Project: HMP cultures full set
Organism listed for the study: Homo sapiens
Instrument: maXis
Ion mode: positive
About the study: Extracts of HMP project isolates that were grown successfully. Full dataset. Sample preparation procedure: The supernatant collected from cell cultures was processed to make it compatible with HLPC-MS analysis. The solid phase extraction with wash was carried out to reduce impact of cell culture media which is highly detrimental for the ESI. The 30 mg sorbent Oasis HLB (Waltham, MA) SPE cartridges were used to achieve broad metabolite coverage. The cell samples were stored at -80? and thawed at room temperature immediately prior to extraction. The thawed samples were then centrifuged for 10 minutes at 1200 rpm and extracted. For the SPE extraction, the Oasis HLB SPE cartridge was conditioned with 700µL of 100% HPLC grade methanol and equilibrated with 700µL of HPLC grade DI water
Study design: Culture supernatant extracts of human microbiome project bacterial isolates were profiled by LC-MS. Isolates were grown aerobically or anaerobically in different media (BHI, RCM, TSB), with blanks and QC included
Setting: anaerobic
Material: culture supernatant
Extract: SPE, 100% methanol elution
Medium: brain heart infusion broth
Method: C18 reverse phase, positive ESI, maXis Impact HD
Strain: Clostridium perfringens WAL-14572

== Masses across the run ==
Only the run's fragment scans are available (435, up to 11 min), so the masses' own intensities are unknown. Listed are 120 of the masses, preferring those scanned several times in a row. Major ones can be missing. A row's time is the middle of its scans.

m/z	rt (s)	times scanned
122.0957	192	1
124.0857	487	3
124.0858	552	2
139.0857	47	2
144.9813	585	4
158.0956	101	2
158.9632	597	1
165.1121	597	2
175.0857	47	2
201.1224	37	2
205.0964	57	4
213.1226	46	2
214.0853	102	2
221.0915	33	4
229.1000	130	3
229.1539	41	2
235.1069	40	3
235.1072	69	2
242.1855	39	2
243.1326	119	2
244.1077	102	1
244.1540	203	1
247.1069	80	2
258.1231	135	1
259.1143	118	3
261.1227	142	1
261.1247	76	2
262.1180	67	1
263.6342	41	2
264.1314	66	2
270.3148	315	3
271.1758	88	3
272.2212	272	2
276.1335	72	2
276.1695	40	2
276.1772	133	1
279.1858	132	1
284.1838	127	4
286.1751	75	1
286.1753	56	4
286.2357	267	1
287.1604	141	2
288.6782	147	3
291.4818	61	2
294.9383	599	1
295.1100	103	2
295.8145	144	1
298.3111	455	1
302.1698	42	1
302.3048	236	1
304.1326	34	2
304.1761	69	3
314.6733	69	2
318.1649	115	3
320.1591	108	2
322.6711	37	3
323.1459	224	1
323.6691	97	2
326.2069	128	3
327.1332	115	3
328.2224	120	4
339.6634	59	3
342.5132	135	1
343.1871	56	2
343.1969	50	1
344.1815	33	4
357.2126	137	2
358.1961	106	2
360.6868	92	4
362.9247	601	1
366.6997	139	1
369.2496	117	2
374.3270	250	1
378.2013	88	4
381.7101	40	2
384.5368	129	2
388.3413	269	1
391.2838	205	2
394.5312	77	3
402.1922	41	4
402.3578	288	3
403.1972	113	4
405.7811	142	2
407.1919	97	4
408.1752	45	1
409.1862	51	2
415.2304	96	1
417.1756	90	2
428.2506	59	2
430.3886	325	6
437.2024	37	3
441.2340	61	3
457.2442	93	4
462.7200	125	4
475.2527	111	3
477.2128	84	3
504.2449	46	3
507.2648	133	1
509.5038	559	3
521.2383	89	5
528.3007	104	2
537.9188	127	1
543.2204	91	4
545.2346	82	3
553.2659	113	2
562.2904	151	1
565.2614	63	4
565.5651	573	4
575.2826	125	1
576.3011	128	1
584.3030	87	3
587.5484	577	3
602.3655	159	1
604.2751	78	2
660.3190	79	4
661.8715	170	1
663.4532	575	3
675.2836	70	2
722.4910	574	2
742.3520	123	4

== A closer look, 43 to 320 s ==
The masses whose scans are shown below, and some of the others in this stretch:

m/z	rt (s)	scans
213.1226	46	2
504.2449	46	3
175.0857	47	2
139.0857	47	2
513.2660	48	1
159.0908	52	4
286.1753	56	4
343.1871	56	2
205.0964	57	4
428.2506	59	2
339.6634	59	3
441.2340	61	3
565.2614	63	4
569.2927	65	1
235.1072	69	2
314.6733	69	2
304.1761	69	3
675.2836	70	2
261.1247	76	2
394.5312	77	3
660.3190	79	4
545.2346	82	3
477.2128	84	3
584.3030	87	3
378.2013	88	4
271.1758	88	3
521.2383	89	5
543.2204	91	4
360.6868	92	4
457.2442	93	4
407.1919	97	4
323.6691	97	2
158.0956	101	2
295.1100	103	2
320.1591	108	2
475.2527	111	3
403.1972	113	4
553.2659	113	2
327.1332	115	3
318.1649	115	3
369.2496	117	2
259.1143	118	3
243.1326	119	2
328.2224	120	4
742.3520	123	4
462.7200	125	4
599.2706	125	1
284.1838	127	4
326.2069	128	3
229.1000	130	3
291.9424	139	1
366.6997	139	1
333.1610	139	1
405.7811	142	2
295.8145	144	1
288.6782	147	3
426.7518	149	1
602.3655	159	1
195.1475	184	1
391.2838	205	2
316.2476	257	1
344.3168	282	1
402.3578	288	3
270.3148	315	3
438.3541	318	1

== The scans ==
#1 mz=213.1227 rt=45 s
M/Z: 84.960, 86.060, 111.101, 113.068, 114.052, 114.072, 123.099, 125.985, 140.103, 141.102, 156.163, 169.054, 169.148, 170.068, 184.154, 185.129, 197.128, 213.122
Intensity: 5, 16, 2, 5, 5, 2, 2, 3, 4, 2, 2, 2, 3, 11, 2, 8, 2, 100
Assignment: C10H17N2O3+; most likely C10H16N2O3 as [M+H]+. No structure assigned.

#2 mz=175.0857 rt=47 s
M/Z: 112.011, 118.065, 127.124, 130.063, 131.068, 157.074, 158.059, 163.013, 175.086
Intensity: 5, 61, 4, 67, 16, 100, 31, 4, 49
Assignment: Tentative composition C10H11N2O+. This scan alone may not settle the call.

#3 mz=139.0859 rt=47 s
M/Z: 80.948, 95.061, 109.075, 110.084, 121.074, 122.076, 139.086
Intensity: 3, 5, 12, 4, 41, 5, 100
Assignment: Composition C7H11N2O+; not identified further. This scan alone may not settle the call.

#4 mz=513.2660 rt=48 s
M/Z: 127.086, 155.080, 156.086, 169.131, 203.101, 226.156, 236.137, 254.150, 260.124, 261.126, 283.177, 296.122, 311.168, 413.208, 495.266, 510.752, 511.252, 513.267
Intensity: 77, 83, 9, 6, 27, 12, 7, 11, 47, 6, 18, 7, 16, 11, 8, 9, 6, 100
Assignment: [M+H]+ of C22H36N6O8; a weak lead is CC(C)C(NC(=O)C1CCCN1C(=O)CN)C(=O)NCC(=O)N1CCCC1C(=O)NC(CO)C(=O)O or something close to it. Confidence 0.69. Class: Polypeptides.
Peak formulas, by exact mass:
513.267 C22H37N6O8+ (precursor)
413.208 C21H27N5O4+•
296.122 C13H18N3O5+
283.177 C13H23N4O3+
260.124 C10H18N3O5+
254.150 C12H20N3O3+
203.101 C8H15N2O4+
155.080 C7H11N2O2+
127.086 C6H11N2O+

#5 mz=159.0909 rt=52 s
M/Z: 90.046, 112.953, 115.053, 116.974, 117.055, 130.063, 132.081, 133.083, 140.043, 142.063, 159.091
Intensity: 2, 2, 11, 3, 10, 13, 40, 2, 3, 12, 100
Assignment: Composition C10H11N2+; not identified further. This scan alone may not settle the call.

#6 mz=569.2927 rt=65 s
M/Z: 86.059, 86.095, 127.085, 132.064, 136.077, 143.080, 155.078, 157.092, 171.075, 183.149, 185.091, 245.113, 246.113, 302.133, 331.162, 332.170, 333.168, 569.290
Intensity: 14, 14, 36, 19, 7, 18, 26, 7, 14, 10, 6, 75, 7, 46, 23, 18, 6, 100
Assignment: Small ions: 132.064 C5H10NO3+, 86.095 C5H12N+, 86.059 C4H8NO+. No formula scored well. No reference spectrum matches.

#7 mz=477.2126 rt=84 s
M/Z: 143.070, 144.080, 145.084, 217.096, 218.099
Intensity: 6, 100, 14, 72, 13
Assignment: Tentative composition C26H29N4O5+. Confidence 0.67.
Peak formulas, by exact mass:
217.096 C12H13N2O2+
144.080 C10H10N+
143.070 C7H11O3+

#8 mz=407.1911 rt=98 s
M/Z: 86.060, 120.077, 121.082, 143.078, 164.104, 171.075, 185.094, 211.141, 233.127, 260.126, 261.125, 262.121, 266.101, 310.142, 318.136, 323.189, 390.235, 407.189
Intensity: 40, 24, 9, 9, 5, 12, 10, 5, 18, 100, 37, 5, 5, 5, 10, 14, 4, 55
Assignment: C19H27N4O6+; most likely C19H26N4O6 as [M+H]+. No structure assigned. This scan alone may not settle the call. Confidence 0.77.
Peak formulas, by exact mass:
407.189 C19H27N4O6+ (precursor)
266.101 C13H16NO5+ loss of C6H11N3O
262.121 C18H16NO+
261.125 C17H15N3+•
233.127 C13H17N2O2+ loss of C6H10N2O4
211.141 C6H19N4O4+ loss of C13H8O2
171.075 C7H11N2O3+
86.060 C4H8NO+

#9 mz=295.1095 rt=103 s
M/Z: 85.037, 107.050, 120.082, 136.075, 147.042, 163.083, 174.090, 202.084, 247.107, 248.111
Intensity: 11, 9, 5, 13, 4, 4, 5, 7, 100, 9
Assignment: [M+H]+ of C14H18N2O3S; probably CSCCC1NC(=O)C(Cc2ccc(O)cc2)NC1=O or a near isomer. Confidence 0.72. Class: Carboxylic acids and derivatives.
Peak formulas, by exact mass:
247.107 C13H15N2O3+ loss of CH4S
174.090 C11H12NO+ loss of C3H7NO2S
136.075 C8H10NO+ loss of C6H9NO2S
107.050 C7H7O+ loss of C7H12N2O2S

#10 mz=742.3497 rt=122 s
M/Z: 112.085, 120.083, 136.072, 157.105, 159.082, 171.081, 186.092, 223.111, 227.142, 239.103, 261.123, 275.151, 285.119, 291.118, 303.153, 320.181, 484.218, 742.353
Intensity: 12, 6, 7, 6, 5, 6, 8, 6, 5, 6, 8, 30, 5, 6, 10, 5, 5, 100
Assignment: Tentative composition C34H48N9O10+. This scan alone may not settle the call. Confidence 0.59.
Peak formulas, by exact mass:
742.353 C34H48N9O10+ (precursor)
261.123 C14H17N2O3+
227.142 C16H19O+
223.111 C16H15O+
186.092 C12H12NO+
171.081 C12H11O+
136.072 C3H10N3O3+

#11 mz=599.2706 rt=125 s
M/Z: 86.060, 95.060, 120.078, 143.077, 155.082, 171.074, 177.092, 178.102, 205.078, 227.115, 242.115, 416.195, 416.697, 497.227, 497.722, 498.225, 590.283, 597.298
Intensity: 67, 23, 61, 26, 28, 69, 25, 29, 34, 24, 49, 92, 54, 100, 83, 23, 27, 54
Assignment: Small ions: 95.060 C5H7N2+, 86.060 C4H8NO+. No formula scored well. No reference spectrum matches.

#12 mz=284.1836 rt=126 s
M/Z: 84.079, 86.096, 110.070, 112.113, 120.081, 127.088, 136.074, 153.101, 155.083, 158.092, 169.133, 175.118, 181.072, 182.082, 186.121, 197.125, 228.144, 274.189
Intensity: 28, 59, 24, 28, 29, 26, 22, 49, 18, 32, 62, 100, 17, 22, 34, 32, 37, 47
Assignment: Small ions: 120.081 C8H10N+, 112.113 C7H14N+, 86.096 C5H12N+. No formula scored well. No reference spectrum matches.

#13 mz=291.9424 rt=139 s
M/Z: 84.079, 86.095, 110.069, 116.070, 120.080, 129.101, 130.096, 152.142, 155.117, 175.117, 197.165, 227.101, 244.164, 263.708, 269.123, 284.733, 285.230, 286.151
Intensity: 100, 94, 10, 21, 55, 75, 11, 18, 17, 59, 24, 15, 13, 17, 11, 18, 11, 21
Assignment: Small ions: 86.095 C5H12N+, 84.079 C5H10N+. No formula scored well. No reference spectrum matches.

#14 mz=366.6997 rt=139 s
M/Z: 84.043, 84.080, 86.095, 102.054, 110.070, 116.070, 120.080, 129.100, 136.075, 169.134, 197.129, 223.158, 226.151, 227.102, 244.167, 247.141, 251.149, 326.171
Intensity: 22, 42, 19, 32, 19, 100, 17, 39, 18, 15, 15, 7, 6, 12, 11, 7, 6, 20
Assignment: Small ions: 120.080 C8H10N+, 116.070 C5H10NO2+, 102.054 C4H8NO2+, 84.080 C5H10N+. No formula scored well. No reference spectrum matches.

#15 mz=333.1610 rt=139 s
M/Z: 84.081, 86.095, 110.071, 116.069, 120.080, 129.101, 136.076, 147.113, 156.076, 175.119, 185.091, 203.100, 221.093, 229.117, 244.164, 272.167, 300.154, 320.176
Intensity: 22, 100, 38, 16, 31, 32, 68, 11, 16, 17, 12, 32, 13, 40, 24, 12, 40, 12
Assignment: Small ions: 136.076 C8H10NO+, 116.069 C5H10NO2+, 86.095 C5H12N+, 84.081 C5H10N+. No formula scored well. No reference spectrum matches.

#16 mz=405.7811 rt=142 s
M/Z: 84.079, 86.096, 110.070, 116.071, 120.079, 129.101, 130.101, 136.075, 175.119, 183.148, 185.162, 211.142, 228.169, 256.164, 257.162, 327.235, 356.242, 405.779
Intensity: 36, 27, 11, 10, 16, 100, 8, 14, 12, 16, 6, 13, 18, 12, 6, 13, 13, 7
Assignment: Small ions: 116.071 C5H10NO2+, 86.096 C5H12N+, 84.079 C5H10N+. No formula scored well. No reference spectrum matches.

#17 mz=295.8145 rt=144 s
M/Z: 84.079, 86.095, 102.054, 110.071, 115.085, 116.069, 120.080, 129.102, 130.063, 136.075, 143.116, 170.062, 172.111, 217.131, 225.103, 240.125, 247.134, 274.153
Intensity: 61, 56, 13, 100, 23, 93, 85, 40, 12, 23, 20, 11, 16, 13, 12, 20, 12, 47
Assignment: Small ions: 86.095 C5H12N+. No formula scored well. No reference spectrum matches.

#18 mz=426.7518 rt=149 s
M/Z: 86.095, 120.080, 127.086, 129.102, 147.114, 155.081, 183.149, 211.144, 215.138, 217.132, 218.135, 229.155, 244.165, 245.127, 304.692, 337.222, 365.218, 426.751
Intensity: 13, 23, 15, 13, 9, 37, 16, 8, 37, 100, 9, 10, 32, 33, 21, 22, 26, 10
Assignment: Small ions: 86.095 C5H12N+. No formula scored well. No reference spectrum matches.

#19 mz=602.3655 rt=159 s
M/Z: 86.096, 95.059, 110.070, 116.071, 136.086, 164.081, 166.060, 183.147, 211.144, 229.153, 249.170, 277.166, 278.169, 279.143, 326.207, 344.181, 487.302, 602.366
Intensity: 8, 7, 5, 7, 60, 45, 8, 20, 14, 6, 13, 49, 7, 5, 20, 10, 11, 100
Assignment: Small ions: 116.071 C5H10NO2+, 86.096 C5H12N+. No formula scored well. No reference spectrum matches.

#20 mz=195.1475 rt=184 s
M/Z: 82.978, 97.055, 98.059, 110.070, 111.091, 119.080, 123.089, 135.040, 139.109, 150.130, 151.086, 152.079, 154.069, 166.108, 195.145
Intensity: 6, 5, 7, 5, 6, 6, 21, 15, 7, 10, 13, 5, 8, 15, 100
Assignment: Small ions: 111.091 C6H11N2+. No formula scored well. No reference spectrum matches.

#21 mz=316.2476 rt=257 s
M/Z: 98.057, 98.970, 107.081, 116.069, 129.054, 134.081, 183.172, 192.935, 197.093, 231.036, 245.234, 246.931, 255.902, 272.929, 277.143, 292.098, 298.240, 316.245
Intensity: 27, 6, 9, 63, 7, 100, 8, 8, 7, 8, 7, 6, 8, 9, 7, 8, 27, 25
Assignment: Composition C17H34NO4+; not identified further.

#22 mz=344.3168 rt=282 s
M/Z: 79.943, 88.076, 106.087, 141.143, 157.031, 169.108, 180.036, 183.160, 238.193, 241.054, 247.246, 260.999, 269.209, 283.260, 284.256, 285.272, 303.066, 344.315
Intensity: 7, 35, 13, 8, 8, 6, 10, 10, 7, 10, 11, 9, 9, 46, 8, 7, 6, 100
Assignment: C20H42NO3+; most likely C20H41NO3 as [M+H]+. No structure assigned.

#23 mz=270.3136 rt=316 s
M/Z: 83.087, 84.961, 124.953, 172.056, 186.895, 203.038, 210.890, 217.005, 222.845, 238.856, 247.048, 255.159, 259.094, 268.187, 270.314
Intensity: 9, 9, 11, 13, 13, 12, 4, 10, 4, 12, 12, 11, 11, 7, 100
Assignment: Tentative composition C18H40N+. This scan alone may not settle the call.

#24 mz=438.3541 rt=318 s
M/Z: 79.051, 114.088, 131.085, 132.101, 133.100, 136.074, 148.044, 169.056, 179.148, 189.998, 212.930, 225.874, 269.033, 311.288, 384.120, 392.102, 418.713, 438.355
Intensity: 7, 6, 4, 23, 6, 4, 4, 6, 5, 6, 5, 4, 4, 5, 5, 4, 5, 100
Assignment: Tentative composition C24H49NNaO4+. Another ion of the same compound would help confirm this.

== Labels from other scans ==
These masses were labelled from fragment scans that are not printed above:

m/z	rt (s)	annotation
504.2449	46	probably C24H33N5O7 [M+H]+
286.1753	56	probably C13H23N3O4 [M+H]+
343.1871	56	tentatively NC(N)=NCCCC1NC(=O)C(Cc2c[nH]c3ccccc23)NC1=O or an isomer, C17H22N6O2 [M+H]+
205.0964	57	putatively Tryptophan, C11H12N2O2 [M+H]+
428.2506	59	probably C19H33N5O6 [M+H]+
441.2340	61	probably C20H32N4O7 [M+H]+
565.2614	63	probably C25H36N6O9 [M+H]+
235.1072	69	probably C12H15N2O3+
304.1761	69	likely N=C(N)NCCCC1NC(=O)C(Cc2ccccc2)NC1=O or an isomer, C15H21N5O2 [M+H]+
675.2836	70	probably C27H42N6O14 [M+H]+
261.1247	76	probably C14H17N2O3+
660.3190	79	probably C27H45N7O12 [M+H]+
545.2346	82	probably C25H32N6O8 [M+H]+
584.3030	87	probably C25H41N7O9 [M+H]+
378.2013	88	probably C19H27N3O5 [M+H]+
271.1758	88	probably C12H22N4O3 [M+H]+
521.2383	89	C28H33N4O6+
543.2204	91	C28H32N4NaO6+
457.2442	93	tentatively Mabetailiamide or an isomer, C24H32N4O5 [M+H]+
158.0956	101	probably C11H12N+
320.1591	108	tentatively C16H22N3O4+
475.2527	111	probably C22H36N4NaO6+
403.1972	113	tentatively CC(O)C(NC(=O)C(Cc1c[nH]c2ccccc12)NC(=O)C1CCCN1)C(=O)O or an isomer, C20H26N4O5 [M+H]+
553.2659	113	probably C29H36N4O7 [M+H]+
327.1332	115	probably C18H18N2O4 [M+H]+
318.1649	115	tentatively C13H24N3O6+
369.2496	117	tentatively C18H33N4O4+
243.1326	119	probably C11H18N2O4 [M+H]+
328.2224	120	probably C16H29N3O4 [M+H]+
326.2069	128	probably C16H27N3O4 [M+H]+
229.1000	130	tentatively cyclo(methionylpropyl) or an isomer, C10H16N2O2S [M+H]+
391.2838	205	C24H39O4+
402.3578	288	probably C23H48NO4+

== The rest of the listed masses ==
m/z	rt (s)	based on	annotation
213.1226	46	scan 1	probably C10H16N2O3 [M+H]+
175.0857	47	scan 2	tentatively C10H11N2O+
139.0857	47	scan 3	probably C7H11N2O+
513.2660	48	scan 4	tentatively CC(C)C(NC(=O)C1CCCN1C(=O)CN)C(=O)NCC(=O)N1CCCC1C(=O)NC(CO)C(=O)O or an isomer, C22H36N6O8 [M+H]+
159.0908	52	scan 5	probably C10H11N2+
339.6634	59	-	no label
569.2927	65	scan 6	no label
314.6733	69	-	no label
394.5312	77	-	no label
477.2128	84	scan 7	tentatively C26H29N4O5+
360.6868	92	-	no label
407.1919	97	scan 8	probably C19H26N4O6 [M+H]+
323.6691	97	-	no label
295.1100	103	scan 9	likely CSCCC1NC(=O)C(Cc2ccc(O)cc2)NC1=O or an isomer, C14H18N2O3S [M+H]+
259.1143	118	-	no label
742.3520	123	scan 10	tentatively C34H48N9O10+
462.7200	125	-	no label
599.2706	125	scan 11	no label
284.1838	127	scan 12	no label
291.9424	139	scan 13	no label
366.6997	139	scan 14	no label
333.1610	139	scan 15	no label
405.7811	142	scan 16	no label
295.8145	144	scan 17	no label
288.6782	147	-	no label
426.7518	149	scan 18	no label
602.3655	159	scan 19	no label
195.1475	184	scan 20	no label
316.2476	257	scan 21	probably C17H34NO4+
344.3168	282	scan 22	probably C20H41NO3 [M+H]+
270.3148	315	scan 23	tentatively C18H40N+
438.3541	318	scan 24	tentatively C24H49NNaO4+